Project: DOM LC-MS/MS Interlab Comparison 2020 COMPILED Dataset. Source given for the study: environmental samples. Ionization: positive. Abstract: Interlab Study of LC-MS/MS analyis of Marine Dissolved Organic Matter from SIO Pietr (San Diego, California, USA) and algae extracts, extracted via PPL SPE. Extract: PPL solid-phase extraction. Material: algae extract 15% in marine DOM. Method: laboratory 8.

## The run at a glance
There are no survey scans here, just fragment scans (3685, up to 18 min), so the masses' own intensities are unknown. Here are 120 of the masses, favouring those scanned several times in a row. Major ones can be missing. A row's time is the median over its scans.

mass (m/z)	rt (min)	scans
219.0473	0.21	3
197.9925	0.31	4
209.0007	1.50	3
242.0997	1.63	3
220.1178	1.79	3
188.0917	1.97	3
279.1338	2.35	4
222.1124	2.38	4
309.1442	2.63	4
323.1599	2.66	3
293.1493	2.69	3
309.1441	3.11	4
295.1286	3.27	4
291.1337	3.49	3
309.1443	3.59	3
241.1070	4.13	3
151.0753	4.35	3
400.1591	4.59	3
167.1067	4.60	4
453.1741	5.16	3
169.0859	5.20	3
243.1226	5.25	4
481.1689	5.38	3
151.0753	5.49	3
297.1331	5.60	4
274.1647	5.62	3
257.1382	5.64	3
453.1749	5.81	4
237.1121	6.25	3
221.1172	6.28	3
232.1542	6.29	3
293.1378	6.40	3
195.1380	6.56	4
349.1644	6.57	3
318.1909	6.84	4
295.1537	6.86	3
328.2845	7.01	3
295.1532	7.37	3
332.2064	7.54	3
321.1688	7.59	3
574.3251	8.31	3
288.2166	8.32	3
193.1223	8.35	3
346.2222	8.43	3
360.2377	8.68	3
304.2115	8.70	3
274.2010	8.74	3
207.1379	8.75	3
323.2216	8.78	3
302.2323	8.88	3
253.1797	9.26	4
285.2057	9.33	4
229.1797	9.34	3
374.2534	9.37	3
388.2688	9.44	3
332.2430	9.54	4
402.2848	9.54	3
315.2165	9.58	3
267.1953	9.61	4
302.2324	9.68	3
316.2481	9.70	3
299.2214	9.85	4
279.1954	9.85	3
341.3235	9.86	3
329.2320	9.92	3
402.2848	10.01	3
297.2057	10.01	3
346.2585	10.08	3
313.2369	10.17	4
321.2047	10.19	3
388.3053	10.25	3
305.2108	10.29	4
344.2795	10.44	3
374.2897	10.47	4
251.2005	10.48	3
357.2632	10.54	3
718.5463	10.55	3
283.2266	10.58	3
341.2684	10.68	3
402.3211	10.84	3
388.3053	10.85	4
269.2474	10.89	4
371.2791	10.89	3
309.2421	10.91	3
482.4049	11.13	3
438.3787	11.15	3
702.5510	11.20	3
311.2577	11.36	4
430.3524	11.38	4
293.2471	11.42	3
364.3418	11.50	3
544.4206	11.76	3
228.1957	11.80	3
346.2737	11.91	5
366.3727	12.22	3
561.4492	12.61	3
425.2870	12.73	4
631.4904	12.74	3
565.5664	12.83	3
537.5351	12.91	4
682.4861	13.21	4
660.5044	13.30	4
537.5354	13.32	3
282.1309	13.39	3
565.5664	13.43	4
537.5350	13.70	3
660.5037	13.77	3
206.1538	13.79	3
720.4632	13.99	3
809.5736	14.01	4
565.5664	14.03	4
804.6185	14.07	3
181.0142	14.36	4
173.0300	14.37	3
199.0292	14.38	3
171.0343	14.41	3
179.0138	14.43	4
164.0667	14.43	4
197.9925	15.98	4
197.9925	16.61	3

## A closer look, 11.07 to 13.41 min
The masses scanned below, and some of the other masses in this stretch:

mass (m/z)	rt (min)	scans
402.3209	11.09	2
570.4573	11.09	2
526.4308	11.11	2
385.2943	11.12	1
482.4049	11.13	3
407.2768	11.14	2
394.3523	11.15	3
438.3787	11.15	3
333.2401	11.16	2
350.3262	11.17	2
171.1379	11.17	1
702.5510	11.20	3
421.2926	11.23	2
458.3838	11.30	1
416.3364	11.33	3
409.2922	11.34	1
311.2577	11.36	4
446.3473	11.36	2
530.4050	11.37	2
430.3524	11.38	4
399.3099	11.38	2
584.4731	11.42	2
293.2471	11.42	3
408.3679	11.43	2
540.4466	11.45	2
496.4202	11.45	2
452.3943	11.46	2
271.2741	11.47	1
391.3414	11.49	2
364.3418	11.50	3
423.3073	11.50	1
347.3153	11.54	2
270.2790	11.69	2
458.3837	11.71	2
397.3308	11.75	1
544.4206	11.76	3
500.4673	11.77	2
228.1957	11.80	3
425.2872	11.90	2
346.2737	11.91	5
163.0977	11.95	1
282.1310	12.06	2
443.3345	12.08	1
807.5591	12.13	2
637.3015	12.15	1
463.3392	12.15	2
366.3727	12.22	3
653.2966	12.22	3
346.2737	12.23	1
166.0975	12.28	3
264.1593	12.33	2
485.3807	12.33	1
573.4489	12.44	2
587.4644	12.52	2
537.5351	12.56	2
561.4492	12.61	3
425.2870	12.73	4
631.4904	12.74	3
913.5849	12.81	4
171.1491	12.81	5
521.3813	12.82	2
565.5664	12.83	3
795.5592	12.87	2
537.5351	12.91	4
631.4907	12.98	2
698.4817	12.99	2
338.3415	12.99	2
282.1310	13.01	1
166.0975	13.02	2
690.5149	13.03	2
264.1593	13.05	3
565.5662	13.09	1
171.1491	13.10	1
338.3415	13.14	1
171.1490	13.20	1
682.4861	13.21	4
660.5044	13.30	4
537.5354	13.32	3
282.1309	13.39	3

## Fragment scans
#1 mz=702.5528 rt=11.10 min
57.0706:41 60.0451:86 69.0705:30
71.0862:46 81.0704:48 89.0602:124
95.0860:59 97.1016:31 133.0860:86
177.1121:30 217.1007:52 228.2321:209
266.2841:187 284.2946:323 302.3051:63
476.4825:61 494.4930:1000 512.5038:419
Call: Likely formula C39H75NO9 ([M+H]+, ion C39H76NO9+). Estimated probability 0.85. Likely class: Sphingolipids.

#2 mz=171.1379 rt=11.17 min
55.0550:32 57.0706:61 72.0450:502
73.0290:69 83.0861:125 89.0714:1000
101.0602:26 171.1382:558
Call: Likely formula C10H18O2 ([M+H]+, ion C10H19O2+).

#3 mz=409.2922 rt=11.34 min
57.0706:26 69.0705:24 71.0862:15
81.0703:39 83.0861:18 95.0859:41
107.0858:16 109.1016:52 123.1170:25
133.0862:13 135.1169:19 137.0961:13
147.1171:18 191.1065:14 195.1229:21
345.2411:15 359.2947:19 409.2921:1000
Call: Tentative composition C22H42NaO5+. A better scan would help confirm this. Estimated probability 0.89.

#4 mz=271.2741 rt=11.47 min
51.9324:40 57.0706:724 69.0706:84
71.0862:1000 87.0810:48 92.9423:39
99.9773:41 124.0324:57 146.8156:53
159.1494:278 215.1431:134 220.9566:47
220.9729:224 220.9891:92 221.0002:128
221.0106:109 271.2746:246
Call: Tentative composition C16H35N2O+. Another ion of the same compound would help confirm this. Estimated probability 0.87.

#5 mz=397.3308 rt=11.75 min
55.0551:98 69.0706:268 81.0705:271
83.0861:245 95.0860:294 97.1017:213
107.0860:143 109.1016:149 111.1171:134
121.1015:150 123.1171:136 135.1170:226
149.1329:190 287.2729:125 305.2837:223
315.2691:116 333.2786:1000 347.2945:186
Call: Likely formula C24H44O4 ([M+H]+, ion C24H45O4+). Estimated probability 0.87. Likely class: Fatty Acyls.
Chance of each structure for C24H44O4 [M+H]+: dimethyl (E)-docos-11-enedioate, COC(=O)CCCCCCCCCC=CCCCCCCCCCC(=O)OC (44%); other (56%)

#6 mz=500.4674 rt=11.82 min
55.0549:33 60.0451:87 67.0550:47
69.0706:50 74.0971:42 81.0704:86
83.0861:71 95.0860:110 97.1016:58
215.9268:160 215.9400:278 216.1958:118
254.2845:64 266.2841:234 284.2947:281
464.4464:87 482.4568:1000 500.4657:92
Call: Ion formula C30H62NO4+; adduct and structure open. Estimated probability 1.00. Likely class: Sphingolipids.

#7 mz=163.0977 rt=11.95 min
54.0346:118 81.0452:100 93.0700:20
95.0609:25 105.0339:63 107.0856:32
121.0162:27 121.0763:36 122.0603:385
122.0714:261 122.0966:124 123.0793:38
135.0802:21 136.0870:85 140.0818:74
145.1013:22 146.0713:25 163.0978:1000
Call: Ion formula C8H11N4+; adduct and structure open. A better scan would help confirm this.

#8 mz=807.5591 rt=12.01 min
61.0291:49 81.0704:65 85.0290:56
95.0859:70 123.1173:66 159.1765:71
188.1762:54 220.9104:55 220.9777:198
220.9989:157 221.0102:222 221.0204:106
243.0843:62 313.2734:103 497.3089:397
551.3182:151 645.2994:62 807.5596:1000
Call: Small ions: 123.1173 C9H15+, 95.0859 C7H11+, 85.0290 C4H5O2+, 81.0704 C6H9+.

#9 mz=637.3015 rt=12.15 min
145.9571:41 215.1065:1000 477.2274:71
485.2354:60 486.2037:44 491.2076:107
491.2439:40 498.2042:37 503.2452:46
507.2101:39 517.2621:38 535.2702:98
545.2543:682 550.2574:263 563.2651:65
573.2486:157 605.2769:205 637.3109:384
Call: Tentative composition C37H41N4O6+. Estimated probability 0.60.
Chance of each structure for C37H40N4O6 [M+H]+: C=Cc1c(C)c2cc3[nH]c(cc4nc(c(CC(=O)OC)c5nc(cc1[nH]2)C(C)=C5C(=O)OC)C(CCC(=O)OC)C4C)c(C)c3C=C (37%); C=Cc1c(C)c2cc3nc(c(CC(=O)OC)c4nc(cc5[nH]c(cc1[nH]2)c(C)c5CC)C(C)=C4C(=O)OC)C(=CCC(=O)OC)C3C (7%); C=Cc1c2[nH]c(c1C)C=C1NC(=C3c4[nH]c(c(C)c4C(=O)C3C(=O)OC)C=c3[nH]c(c(C=O)c3CC)=C2)C(CCC(=O)OCC)C1C (5%); other (51%)

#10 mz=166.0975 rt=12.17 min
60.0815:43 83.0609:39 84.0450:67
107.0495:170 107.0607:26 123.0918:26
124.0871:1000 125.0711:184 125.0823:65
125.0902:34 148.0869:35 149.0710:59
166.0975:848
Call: Likely formula C8H11N3O ([M+H]+, ion C8H12N3O+). Estimated probability 0.88.
Chance of each structure for C8H11N3O [M+H]+: N-(2,5-dimethylpyrimidin-4-yl)acetamide, CC(=O)Nc1nc(C)ncc1C (in silico) (9%); CC(=O)Nc1cnc(C)nc1C (in silico) (4%); CC(=O)Nc1nc(C)cnc1C (in silico) (4%); other (83%)

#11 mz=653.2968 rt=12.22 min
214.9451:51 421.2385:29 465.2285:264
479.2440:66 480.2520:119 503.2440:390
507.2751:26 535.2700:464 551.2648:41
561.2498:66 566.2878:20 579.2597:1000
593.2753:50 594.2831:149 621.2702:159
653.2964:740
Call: Likely formula C37H40N4O7 ([M+H]+, ion C37H41N4O7+). Estimated probability 0.96. Likely class: Tetrapyrroles and derivatives.
Chance of each structure for C37H40N4O7 [M+H]+: C=Cc1c(C)c2cc3nc(c4c5nc(cc6[nH]c(cc1[nH]2)c(C)c6CC)C(C)=C5C(=O)OC4(OC)C(=O)OC)C(CCC(=O)OC)C3C (30%); C=Cc1c2[nH]c(c1C)C=C1N=C(C(=C(O)C(=O)OC)C3=NC(=CC4=NC(=C2)C(C)=C4CC)C(C)=C3C(=O)OC)C(CCC(=O)OC)C1C (24%); CCC1=C(C=O)c2cc3[nH]c(cc4nc(c5c6[nH]c(cc1n2)c(C)c6C(=O)C5(OC)C(=O)OC)C(CCC(=O)OC)C4C)c(C)c3CC (in silico) (3%); other (43%)

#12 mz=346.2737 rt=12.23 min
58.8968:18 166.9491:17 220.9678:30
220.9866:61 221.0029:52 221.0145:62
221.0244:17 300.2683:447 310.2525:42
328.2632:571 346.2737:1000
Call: Ion formula C22H36NO2+; adduct and structure open. Estimated probability 1.00.

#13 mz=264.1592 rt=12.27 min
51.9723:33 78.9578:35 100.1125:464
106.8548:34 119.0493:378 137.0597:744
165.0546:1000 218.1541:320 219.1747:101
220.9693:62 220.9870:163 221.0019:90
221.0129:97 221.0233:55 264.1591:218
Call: Likely formula C15H21NO3 ([M+H]+, ion C15H22NO3+). Estimated probability 0.97. Likely class: Carboxylic acids and derivatives.
Chance of each structure for C15H21NO3 [M+H]+: 2-(cyclohexylamino)-2-(4-hydroxyphenyl)propanoic acid, CC(NC1CCCCC1)(C(=O)O)c1ccc(O)cc1 (21%); other (79%)

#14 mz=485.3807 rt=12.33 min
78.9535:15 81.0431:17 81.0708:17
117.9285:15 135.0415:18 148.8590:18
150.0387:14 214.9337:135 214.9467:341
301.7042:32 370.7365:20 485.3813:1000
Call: Ion formula C26H54NaO6+; adduct and structure open. Another ion of the same compound would help confirm this.

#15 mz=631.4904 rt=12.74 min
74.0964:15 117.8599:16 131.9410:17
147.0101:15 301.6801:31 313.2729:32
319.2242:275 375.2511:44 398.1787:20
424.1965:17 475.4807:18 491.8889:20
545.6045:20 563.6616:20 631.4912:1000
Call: Tentative composition C37H68NaO6+.

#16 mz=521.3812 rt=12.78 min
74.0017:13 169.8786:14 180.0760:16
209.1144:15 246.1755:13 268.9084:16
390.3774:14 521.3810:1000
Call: Tentative composition C29H54NaO6+. Another ion of the same compound would help confirm this.

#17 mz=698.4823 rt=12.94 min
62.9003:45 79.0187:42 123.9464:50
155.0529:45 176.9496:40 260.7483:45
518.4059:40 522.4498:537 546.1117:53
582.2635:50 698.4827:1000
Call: Likely formula C36H69NO10 ([M+Na]+, ion C36H69NNaO10+). Another ion of the same compound would help confirm this. Estimated probability 0.72.

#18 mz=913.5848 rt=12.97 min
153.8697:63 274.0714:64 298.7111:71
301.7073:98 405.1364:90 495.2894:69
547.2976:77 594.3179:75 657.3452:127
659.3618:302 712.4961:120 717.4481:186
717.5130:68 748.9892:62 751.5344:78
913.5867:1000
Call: Tentative composition C47H86NaO15+. Estimated probability 0.55.

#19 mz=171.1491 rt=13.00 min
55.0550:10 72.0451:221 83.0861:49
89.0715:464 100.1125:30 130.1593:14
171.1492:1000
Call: Likely formula C9H18N2O ([M+H]+, ion C9H19N2O+). Estimated probability 0.90.
Chance of each structure for C9H18N2O [M+H]+: 3-Cyclohexyl-1,1-dimethylurea, CN(C)C(=O)NC1CCCCC1 (28%); other (72%)

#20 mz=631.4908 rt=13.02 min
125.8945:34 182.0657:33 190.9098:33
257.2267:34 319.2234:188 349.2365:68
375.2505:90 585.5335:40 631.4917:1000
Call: Tentative composition C37H68NaO6+.

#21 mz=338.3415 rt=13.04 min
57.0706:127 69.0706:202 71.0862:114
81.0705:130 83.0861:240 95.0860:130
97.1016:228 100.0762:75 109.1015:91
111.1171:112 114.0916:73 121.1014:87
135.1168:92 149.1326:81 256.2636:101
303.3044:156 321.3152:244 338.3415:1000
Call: Tentatively the lipid FA 22:1 amide (C22H43NO, [M+H]+). Estimated probability 0.58.

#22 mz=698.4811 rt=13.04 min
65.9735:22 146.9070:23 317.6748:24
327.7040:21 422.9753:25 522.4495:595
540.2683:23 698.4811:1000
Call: Likely formula C36H69NO10 ([M+Na]+, ion C36H69NNaO10+). Another ion of the same compound would help confirm this. Estimated probability 0.90.

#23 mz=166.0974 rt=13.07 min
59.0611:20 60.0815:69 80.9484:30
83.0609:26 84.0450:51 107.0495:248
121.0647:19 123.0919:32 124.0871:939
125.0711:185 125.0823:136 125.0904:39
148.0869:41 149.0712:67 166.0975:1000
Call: Likely formula C8H11N3O ([M+H]+, ion C8H12N3O+). Estimated probability 0.87.
Chance of each structure for C8H11N3O [M+H]+: N-(2,5-dimethylpyrimidin-4-yl)acetamide, CC(=O)Nc1nc(C)ncc1C (in silico) (9%); CC(=O)Nc1cnc(C)nc1C (in silico) (4%); CC(=O)Nc1nc(C)cnc1C (in silico) (4%); other (83%)

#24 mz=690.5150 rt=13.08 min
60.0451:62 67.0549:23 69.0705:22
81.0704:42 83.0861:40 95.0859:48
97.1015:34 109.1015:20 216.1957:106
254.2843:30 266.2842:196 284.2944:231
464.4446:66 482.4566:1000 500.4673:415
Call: Probably HexCer 31:1;O4, C37H71NO10, as [M+H]+. Estimated probability 0.80.

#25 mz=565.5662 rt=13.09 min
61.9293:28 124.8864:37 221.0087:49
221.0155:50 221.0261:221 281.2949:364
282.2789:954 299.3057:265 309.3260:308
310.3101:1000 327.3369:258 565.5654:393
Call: Likely N-[2-(hexadecanoylamino)ethyl]octadecanamide, CCCCCCCCCCCCCCCCCC(=O)NCCNC(=O)CCCCCCCCCCCCCCC or a close isomer (C36H72N2O2, [M+H]+). Estimated probability 0.73. Likely class: Fatty Acyls.

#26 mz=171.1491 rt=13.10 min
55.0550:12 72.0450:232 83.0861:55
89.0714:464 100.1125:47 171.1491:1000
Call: Likely formula C9H18N2O ([M+H]+, ion C9H19N2O+). Estimated probability 0.90.
Chance of each structure for C9H18N2O [M+H]+: 3-Cyclohexyl-1,1-dimethylurea, CN(C)C(=O)NC1CCCCC1 (28%); other (72%)

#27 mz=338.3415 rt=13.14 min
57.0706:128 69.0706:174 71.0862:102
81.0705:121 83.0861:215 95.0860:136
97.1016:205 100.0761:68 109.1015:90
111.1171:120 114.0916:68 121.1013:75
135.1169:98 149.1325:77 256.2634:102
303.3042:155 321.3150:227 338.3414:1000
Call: Likely formula C22H43NO ([M+H]+, ion C22H44NO+). Estimated probability 0.95. Likely class: Fatty Acyls.

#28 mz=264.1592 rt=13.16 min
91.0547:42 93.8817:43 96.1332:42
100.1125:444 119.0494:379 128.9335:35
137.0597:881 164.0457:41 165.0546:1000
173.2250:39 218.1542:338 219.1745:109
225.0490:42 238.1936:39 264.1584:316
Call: Likely formula C15H21NO3 ([M+H]+, ion C15H22NO3+). Estimated probability 0.99. Likely class: Carboxylic acids and derivatives.
Chance of each structure for C15H21NO3 [M+H]+: 2-(cyclohexylamino)-2-(4-hydroxyphenyl)propanoic acid, CC(NC1CCCCC1)(C(=O)O)c1ccc(O)cc1 (21%); other (79%)

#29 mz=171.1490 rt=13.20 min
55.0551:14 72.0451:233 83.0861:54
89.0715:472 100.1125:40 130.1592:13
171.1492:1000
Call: Likely formula C9H18N2O ([M+H]+, ion C9H19N2O+). Estimated probability 0.90.
Chance of each structure for C9H18N2O [M+H]+: 3-Cyclohexyl-1,1-dimethylurea, CN(C)C(=O)NC1CCCCC1 (28%); other (72%)

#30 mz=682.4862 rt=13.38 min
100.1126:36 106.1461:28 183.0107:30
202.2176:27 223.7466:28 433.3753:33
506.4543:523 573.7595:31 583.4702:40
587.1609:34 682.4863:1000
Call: Likely formula C36H69NO9 ([M+Na]+, ion C36H69NNaO9+). Estimated probability 0.92. Likely class: Sphingolipids. Another ion of the same compound would help confirm this.

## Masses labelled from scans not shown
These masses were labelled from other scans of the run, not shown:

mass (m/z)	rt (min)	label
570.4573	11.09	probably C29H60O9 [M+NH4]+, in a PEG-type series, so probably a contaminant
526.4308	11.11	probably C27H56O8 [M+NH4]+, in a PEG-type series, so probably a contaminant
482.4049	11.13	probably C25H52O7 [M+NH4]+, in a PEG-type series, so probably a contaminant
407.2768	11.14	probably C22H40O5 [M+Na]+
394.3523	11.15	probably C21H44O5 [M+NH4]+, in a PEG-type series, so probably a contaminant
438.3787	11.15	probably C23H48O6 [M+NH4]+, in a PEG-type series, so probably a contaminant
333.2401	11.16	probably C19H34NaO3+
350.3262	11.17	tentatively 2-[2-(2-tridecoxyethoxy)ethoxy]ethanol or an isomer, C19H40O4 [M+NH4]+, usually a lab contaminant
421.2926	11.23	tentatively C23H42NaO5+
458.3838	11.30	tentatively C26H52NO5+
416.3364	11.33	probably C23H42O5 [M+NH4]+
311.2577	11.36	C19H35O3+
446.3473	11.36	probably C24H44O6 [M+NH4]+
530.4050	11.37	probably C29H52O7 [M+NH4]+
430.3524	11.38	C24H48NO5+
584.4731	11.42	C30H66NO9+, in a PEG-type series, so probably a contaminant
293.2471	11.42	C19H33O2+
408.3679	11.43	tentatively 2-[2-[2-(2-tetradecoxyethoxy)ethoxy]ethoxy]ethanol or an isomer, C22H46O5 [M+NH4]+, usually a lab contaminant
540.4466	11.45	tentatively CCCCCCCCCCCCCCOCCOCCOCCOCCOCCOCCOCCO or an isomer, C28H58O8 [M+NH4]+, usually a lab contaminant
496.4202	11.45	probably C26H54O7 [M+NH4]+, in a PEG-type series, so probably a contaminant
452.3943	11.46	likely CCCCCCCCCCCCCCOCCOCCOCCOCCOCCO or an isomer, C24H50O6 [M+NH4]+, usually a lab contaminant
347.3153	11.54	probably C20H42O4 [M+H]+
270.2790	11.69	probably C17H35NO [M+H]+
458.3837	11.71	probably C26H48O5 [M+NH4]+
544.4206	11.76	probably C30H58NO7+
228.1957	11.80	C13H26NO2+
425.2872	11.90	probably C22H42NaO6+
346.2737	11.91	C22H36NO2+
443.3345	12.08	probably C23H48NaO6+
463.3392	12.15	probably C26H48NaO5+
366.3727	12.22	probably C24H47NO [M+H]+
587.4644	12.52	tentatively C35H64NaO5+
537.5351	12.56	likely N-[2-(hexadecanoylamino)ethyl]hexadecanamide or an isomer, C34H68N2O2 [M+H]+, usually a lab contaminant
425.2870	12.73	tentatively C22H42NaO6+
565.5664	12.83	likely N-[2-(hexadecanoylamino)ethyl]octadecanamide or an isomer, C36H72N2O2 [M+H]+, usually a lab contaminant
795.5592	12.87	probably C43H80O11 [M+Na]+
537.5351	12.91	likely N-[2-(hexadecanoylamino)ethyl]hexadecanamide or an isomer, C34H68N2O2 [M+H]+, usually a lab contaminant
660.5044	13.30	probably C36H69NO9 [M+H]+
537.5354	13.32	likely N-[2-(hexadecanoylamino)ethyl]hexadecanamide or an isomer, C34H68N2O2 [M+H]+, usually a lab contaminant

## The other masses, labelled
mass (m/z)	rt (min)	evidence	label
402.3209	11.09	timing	probably [M+NH4]+ of the molecule that gives 407.2768 (C22H40O5)
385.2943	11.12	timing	probably [M+H]+ of the molecule that gives 407.2768 (C22H40O5)
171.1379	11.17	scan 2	probably C10H18O2 [M+H]+
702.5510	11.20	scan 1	probably C39H75NO9 [M+H]+
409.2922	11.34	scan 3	tentatively C22H42NaO5+
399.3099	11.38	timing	probably [M+H]+ of the molecule that gives 416.3364 (C23H42O5)
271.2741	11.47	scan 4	tentatively C16H35N2O+
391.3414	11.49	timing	probably [M+H]+ of the molecule that gives 408.3679 (C22H46O5), usually a lab contaminant
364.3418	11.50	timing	probably [M+NH4]+ of the molecule that gives 347.3153 (C20H42O4)
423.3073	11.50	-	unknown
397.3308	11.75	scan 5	probably C24H44O4 [M+H]+
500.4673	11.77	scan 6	C30H62NO4+
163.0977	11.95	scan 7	probably C8H11N4+
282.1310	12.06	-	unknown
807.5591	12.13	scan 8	unknown
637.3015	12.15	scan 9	tentatively C37H41N4O6+
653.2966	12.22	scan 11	probably C37H40N4O7 [M+H]+
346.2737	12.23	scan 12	C22H36NO2+
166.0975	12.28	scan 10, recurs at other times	probably C8H11N3O [M+H]+ (perhaps background, or a peak's tail)
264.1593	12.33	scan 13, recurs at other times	probably C15H21NO3 [M+H]+ (perhaps background, or a peak's tail)
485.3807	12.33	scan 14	probably C26H54NaO6+
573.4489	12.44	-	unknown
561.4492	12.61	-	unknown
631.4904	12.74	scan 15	tentatively C37H68NaO6+
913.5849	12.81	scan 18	tentatively C47H86NaO15+
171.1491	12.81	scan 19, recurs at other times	probably C9H18N2O [M+H]+ (perhaps background, or a peak's tail)
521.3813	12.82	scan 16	tentatively C29H54NaO6+
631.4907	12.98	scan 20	tentatively C37H68NaO6+
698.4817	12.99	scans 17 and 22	probably C36H69NO10 [M+Na]+
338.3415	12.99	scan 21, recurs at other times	tentatively FA 22:1 amide, C22H43NO [M+H]+, usually a lab contaminant (perhaps background, or a peak's tail)
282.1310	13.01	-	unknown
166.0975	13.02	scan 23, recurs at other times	probably C8H11N3O [M+H]+ (perhaps background, or a peak's tail)
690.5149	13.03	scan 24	likely HexCer 31:1;O4, C37H71NO10 [M+H]+
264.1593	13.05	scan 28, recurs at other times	probably C15H21NO3 [M+H]+ (perhaps background, or a peak's tail)
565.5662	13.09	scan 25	likely N-[2-(hexadecanoylamino)ethyl]octadecanamide or an isomer, C36H72N2O2 [M+H]+, usually a lab contaminant
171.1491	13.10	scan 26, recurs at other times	probably C9H18N2O [M+H]+ (perhaps background, or a peak's tail)
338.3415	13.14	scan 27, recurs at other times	probably C22H43NO [M+H]+ (perhaps background, or a peak's tail)
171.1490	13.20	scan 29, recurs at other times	probably C9H18N2O [M+H]+ (perhaps background, or a peak's tail)
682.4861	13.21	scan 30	probably C36H69NO9 [M+Na]+
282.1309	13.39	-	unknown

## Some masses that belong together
- At 11.14 min, 3 masses probably come from one molecule, C22H40O5: 407.2768 [M+Na]+, 385.2943 [M+H]+ and 402.3209 [M+NH4]+.
- At 11.33 min, 2 masses probably come from one molecule, C23H42O5: 416.3364 [M+NH4]+ and 399.3099 [M+H]+.
- At 11.43 min, 2 masses probably come from one molecule, tentatively 2-[2-[2-(2-tetradecoxyethoxy)ethoxy]ethoxy]ethanol or an isomer (C22H46O5), usually a lab contaminant: 408.3679 [M+NH4]+ and 391.3414 [M+H]+.
- At 11.54 min, 2 masses probably come from one molecule, C20H42O4: 347.3153 [M+H]+ and 364.3418 [M+NH4]+.